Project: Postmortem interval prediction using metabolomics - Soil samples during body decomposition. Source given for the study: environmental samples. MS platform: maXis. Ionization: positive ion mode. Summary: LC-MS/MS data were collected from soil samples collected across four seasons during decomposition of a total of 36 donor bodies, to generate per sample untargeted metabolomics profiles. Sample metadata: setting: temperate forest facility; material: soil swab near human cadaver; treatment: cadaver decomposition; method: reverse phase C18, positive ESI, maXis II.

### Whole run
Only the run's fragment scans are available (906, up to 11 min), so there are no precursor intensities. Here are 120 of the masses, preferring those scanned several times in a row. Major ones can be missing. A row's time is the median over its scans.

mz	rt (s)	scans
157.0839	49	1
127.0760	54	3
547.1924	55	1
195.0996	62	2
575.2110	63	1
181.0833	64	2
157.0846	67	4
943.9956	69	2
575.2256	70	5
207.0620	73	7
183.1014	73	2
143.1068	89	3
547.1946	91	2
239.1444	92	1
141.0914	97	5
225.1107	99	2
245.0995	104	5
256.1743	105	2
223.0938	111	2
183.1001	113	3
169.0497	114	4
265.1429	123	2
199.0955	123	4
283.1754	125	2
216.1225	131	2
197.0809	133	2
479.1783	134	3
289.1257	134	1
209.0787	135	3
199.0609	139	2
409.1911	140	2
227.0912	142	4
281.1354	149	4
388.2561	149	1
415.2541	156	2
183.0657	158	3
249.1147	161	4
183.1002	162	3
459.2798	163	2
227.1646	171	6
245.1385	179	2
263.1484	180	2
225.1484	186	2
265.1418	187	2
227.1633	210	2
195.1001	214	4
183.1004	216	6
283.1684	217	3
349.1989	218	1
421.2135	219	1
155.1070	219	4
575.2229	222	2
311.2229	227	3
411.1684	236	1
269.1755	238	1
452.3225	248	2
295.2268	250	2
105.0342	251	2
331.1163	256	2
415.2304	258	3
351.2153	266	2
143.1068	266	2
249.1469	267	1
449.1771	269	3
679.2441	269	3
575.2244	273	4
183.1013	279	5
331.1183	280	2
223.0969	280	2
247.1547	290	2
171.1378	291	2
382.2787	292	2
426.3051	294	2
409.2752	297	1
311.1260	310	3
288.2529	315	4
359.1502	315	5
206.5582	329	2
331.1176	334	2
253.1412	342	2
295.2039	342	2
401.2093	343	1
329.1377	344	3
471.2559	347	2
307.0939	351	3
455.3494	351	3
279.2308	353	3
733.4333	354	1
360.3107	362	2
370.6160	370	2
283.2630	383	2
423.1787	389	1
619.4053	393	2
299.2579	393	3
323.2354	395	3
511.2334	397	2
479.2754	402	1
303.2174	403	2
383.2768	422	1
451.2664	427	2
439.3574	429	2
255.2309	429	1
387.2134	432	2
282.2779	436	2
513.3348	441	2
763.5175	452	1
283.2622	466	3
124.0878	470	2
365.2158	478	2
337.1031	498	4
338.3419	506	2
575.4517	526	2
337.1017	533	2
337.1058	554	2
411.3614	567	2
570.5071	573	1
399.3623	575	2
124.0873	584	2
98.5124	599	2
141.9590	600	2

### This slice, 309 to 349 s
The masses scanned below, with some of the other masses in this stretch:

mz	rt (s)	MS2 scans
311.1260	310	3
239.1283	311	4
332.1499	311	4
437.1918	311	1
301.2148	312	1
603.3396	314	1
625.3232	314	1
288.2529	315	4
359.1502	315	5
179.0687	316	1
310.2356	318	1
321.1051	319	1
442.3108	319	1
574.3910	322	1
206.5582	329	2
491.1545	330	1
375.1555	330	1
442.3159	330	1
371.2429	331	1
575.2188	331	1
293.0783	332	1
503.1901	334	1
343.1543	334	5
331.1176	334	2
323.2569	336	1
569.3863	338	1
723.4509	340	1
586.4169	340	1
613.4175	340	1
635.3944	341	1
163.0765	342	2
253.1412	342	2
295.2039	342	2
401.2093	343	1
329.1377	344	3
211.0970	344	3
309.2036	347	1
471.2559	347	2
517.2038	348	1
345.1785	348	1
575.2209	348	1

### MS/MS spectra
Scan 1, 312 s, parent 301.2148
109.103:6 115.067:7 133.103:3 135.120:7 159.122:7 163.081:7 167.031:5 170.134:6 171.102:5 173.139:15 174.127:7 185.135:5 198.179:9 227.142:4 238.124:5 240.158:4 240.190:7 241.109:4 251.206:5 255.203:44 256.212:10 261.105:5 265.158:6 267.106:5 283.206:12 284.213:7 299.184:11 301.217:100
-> Ion formula probably C20H29O2+.

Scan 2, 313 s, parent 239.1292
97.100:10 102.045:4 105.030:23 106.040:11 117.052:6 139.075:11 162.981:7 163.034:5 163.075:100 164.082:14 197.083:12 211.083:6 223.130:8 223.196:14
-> Likely formula C13H18O4 ([M+H]+, ion C13H19O4+). Estimated probability 0.88. Likely class: Benzene and substituted derivatives. A better scan would help confirm this.
Ranked candidates for C13H18O4 [M+H]+:
1-(2-hydroxypropoxy)propan-2-yl benzoate, CC(O)COCC(C)OC(=O)c1ccccc1 29%
3-(3-hydroxypropoxy)propyl benzoate, O=C(OCCCOCCCO)c1ccccc1 10%
2-(2-hydroxypropoxy)propyl benzoate, CC(O)COC(C)COC(=O)c1ccccc1 5%
1-(1-hydroxypropan-2-yloxy)propan-2-yl benzoate, CC(CO)OCC(C)OC(=O)c1ccccc1 5%
2-(1-hydroxypropan-2-yloxy)propyl benzoate, CC(CO)OC(C)COC(=O)c1ccccc1 3%
other 48%
Peak assignments:
97.100: C7H13+
139.075: C8H11O2+
163.075: C10H11O2+ (loss of C3H8O2)
197.083: C10H13O4+ (loss of C3H6)

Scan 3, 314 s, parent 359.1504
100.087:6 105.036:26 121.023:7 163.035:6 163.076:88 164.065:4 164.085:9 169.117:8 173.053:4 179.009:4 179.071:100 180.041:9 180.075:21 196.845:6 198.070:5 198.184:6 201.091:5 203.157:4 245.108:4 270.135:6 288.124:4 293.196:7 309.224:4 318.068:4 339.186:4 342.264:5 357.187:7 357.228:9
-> Likely formula C20H22O6 ([M+H]+, ion C20H23O6+). A better scan would help confirm this. Estimated probability 0.73.
Peak assignments:
163.076: C10H11O2+
179.071: C10H11O3+
201.091: C13H13O2+

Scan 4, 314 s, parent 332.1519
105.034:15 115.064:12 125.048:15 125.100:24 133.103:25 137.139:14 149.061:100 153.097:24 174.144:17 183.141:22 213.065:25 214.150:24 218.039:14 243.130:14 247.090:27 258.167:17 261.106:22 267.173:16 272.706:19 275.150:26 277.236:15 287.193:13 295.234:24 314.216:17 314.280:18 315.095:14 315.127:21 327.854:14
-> Ion formula probably C18H22NO5+. A better scan would help confirm this. Much of the strong signal is not assigned to this ion.

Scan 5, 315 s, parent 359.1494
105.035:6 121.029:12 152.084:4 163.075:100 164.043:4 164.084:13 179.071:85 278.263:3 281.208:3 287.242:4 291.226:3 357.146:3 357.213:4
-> Likely formula C20H22O6 ([M+H]+, ion C20H23O6+). Estimated probability 0.91.
Peak assignments:
105.035: C7H5O+
121.029: C7H5O2+
163.075: C10H11O2+
179.071: C10H11O3+

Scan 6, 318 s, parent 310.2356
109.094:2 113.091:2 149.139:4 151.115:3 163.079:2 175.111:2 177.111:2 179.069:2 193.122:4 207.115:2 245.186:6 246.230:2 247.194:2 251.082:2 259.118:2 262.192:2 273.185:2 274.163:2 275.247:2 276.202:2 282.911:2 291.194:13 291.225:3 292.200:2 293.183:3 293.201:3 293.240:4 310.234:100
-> Ion formula C16H33NNaO3+; adduct and structure open. Another ion of the same compound would help confirm this.

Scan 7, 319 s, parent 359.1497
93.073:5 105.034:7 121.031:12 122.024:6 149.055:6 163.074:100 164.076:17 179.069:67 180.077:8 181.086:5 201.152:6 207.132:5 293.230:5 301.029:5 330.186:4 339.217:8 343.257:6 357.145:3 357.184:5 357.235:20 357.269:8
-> Likely formula C20H22O6 ([M+H]+, ion C20H23O6+). A better scan would help confirm this. Estimated probability 0.76.
Peak assignments:
105.034: C7H5O+
163.074: C10H11O2+
179.069: C10H11O3+
181.086: C10H13O3+

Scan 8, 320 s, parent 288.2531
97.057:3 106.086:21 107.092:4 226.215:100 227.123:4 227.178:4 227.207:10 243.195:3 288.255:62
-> Likely Lauryl diethanolamide, CCCCCCCCCCCC(=O)N(CCO)CCO or a close isomer (C16H33NO3, [M+H]+). A better scan would help confirm this. Estimated probability 0.82.
Ranked candidates for C16H33NO3 [M+H]+:
Lauryl diethanolamide, CCCCCCCCCCCC(=O)N(CCO)CCO 36%
other 64%
Peak assignments:
106.086: C4H12NO2+
226.215: C14H28NO+ (loss of C2H6O2)
288.255: precursor

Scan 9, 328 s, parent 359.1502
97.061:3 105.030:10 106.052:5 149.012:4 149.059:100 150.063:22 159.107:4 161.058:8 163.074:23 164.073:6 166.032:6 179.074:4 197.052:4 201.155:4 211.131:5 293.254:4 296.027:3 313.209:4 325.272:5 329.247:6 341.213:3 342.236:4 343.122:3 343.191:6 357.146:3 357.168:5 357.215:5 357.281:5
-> [M+H]+ of C20H22O6, probably Triethylene glycol dibenzoate, O=C(OCCOCCOCCOC(=O)c1ccccc1)c1ccccc1. A better scan would help confirm this. Estimated probability 0.77.
Ranked candidates for C20H22O6 [M+H]+:
Triethylene glycol dibenzoate, O=C(OCCOCCOCCOC(=O)c1ccccc1)c1ccccc1 77%
other 23%
Peak assignments:
149.059: C9H9O2+ (*CCOC(=O)c1ccccc1)
161.058: C10H9O2+
163.074: C10H11O2+
211.131: C12H19O3+

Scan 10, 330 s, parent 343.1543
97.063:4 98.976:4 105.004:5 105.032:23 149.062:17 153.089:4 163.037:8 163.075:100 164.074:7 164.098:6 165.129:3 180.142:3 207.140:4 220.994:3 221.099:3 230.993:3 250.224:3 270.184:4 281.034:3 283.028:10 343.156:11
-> [M+H]+ of C20H22O5; best candidate, uncertain: Di(propylene glycol) dibenzoate, CC(COCC(C)OC(=O)c1ccccc1)OC(=O)c1ccccc1. Estimated probability 0.53.
Ranked candidates for C20H22O5 [M+H]+:
Di(propylene glycol) dibenzoate, CC(COCC(C)OC(=O)c1ccccc1)OC(=O)c1ccccc1 53%
3-(3-benzoyloxypropoxy)propyl benzoate, O=C(OCCCOCCCOC(=O)c1ccccc1)c1ccccc1 7%
2-(2-benzoyloxypropoxy)propyl benzoate, CC(COC(=O)c1ccccc1)OCC(C)OC(=O)c1ccccc1 6%
other 34%
Peak assignments:
97.063: C6H9O+
105.032: C7H5O+
163.037: C9H7O3+
163.075: C10H11O2+
343.156: precursor

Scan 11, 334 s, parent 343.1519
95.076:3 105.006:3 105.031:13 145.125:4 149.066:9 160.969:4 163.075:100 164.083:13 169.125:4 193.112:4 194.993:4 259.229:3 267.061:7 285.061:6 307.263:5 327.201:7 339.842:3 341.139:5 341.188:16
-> [M+H]+ of C20H22O5; best candidate, uncertain: Di(propylene glycol) dibenzoate, CC(COCC(C)OC(=O)c1ccccc1)OC(=O)c1ccccc1. Estimated probability 0.54.
Ranked candidates for C20H22O5 [M+H]+:
Di(propylene glycol) dibenzoate, CC(COCC(C)OC(=O)c1ccccc1)OC(=O)c1ccccc1 54%
2-(2-benzoyloxypropoxy)propyl benzoate, CC(COC(=O)c1ccccc1)OCC(C)OC(=O)c1ccccc1 5%
other 41%
Peak assignments:
163.075: C10H11O2+

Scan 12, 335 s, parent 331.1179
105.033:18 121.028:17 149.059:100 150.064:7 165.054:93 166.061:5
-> Likely formula C18H18O6 ([M+H]+, ion C18H19O6+). A better scan would help confirm this. Estimated probability 0.92.
Ranked candidates for C18H18O6 [M+H]+:
O=C(OCCOCCOC(=O)c1ccc(O)cc1)c1ccccc1 (in silico) 7%
O=C(OCCOCCOC(=O)c1ccccc1O)c1ccccc1 (in silico) 4%
other 89%
Peak assignments:
105.033: C7H5O+
121.028: C7H5O2+
149.059: C9H9O2+
165.054: C9H9O3+

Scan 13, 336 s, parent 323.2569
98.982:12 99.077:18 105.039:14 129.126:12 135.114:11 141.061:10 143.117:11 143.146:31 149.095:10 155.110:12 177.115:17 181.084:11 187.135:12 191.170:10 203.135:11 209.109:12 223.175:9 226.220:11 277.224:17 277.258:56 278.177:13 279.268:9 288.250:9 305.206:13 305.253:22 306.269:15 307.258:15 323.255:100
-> Ion formula probably C20H35O3+. Much of the strong signal is not assigned to this ion.

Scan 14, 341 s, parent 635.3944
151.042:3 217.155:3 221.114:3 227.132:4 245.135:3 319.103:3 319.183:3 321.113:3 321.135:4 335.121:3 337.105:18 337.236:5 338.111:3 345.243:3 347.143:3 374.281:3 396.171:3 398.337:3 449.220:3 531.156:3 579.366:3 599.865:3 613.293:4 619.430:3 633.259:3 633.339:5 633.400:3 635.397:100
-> Ion formula probably C30H60NaO12+. Another ion of the same compound would help confirm this.

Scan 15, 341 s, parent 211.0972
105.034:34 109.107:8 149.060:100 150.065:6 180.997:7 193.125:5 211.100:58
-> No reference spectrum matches. Formula candidates: C11H15O4+ 0.09.

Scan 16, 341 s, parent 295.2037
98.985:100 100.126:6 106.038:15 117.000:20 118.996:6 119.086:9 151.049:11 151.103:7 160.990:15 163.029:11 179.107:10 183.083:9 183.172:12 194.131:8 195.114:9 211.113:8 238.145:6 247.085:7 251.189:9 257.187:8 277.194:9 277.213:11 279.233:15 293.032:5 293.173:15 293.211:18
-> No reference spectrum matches. Formula candidates: C14H32O4P+ 0.11.

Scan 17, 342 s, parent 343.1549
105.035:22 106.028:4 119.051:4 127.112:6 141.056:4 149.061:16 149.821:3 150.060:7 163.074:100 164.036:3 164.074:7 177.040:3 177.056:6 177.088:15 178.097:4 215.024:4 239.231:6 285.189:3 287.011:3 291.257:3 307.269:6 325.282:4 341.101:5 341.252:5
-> [M+H]+ of C20H22O5; best candidate, uncertain: Di(propylene glycol) dibenzoate, CC(COCC(C)OC(=O)c1ccccc1)OC(=O)c1ccccc1. Estimated probability 0.60.
Ranked candidates for C20H22O5 [M+H]+:
Di(propylene glycol) dibenzoate, CC(COCC(C)OC(=O)c1ccccc1)OC(=O)c1ccccc1 60%
3-(3-benzoyloxypropoxy)propyl benzoate, O=C(OCCCOCCCOC(=O)c1ccccc1)c1ccccc1 6%
2-(2-benzoyloxypropoxy)propyl benzoate, CC(COC(=O)c1ccccc1)OCC(C)OC(=O)c1ccccc1 4%
other 30%
Peak assignments:
105.035: C7H5O+
127.112: C8H15O+
141.056: C7H9O3+
149.061: C9H9O2+
163.074: C10H11O2+
177.056: C10H9O3+

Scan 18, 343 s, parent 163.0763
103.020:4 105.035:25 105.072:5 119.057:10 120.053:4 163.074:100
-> Likely formula C10H10O2 ([M+H]+, ion C10H11O2+). A better scan would help confirm this. Estimated probability 0.78.
Ranked candidates for C10H10O2 [M+H]+:
3-methyl-2,4-benzodioxepine, CC1OC=c2ccccc2=CO1 33%
1-(7-methoxycyclohepta-1,3,4,6-tetraen-1-yl)ethanone, COC1=CC=C=CC=C1C(C)=O 7%
Benzoylacetone, CC(=O)CC(=O)c1ccccc1 7%
other 53%
Peak assignments:
105.035: C7H5O+ (loss of C3H6O)
163.074: precursor

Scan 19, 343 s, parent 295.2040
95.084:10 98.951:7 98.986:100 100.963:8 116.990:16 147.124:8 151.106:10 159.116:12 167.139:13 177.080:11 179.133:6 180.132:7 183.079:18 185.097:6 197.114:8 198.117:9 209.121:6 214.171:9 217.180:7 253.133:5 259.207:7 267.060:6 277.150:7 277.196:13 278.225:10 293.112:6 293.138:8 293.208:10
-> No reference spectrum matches. Formula candidates: C14H32O4P+ 0.18. Losses from the precursor: H2O to 277.196. By mass alone: 151.106 C5H15N2O3+.

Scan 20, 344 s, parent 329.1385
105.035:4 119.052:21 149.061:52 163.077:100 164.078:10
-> [M+H]+ of C19H20O5; best candidate, uncertain: 2-(2-benzoyloxyethoxy)ethyl 4-methylbenzoate, Cc1ccc(C(=O)OCCOCCOC(=O)c2ccccc2)cc1. Estimated probability 0.62.
Ranked candidates for C19H20O5 [M+H]+:
2-(2-benzoyloxyethoxy)ethyl 4-methylbenzoate, Cc1ccc(C(=O)OCCOCCOC(=O)c2ccccc2)cc1 62%
other 38%
Peak assignments:
105.035: C7H5O+
149.061: C9H9O2+
163.077: C10H11O2+

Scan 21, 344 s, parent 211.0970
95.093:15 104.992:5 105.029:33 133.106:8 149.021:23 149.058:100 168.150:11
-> [M+H]+ of C11H14O4, probably 2-(2-Hydroxyethoxy)ethyl benzoate, O=C(OCCOCCO)c1ccccc1. A better scan would help confirm this. Estimated probability 0.77.
Ranked candidates for C11H14O4 [M+H]+:
2-(2-Hydroxyethoxy)ethyl benzoate, O=C(OCCOCCO)c1ccccc1 77%
other 23%
Peak assignments:
149.021: C8H5O3+
149.058: C9H9O2+ (*CCOC(=O)c1ccccc1)

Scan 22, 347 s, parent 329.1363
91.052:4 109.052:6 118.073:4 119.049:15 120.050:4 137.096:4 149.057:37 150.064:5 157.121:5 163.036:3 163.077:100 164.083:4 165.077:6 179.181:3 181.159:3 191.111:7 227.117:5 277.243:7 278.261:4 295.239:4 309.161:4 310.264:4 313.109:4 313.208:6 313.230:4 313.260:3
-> Ion formula probably C19H21O5+. A better scan would help confirm this. Estimated probability 0.79.
Peak assignments:
119.049: C8H7O+
163.077: C10H11O2+
165.077: C6H13O5+

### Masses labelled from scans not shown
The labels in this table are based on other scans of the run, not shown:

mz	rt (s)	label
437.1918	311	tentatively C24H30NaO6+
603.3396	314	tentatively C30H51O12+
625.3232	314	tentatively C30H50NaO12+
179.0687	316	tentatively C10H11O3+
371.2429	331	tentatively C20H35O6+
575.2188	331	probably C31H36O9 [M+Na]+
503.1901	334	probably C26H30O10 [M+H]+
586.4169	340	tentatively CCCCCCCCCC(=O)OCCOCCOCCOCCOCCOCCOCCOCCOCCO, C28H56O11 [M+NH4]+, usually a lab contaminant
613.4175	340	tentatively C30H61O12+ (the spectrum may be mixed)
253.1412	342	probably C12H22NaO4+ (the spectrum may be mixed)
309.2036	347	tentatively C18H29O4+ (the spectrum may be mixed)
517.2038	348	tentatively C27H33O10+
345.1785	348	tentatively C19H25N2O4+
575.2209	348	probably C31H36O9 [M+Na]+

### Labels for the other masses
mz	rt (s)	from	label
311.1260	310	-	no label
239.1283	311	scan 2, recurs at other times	probably C13H18O4 [M+H]+ (perhaps background, or a peak's tail)
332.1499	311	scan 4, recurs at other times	tentatively C18H22NO5+ (the spectrum may be mixed) (perhaps background, or a peak's tail)
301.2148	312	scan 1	tentatively C20H29O2+
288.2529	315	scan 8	likely Lauryl diethanolamide or an isomer, C16H33NO3 [M+H]+, usually a lab contaminant
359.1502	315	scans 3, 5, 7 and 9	likely Triethylene glycol dibenzoate, C20H22O6 [M+H]+, usually a lab contaminant
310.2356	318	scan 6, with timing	probably [M+Na]+ of the molecule that gives 288.2529 (likely Lauryl diethanolamide or an isomer), usually a lab contaminant
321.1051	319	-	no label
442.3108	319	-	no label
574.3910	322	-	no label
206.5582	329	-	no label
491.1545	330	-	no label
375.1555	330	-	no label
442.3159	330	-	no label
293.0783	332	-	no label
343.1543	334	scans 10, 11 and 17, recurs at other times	tentatively Di(propylene glycol) dibenzoate, C20H22O5 [M+H]+, usually a lab contaminant (perhaps background, or a peak's tail)
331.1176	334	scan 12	probably C18H18O6 [M+H]+
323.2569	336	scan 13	tentatively C20H35O3+ (the spectrum may be mixed)
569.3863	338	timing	probably [M+H]+ of the molecule that gives 586.4169 (tentatively CCCCCCCCCC(=O)OCCOCCOCCOCCOCCOCCOCCOCCOCCO), usually a lab contaminant
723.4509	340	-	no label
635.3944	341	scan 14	tentatively C30H60NaO12+
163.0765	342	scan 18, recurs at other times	probably C10H10O2 [M+H]+ (perhaps background, or a peak's tail)
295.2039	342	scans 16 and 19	no label
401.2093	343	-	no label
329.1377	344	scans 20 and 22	tentatively 2-(2-benzoyloxyethoxy)ethyl 4-methylbenzoate, C19H20O5 [M+H]+, usually a lab contaminant
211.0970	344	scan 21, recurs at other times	likely 2-(2-Hydroxyethoxy)ethyl benzoate, C11H14O4 [M+H]+, usually a lab contaminant (perhaps background, or a peak's tail)
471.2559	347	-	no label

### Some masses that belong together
- At 315 s, 2 masses probably come from one molecule, likely Lauryl diethanolamide or an isomer (C16H33NO3), usually a lab contaminant: 288.2529 [M+H]+ and 310.2356 [M+Na]+.
- At 340 s, 2 masses probably come from one molecule, tentatively CCCCCCCCCC(=O)OCCOCCOCCOCCOCCOCCOCCOCCOCCO (C28H56O11), usually a lab contaminant: 586.4169 [M+NH4]+ and 569.3863 [M+H]+.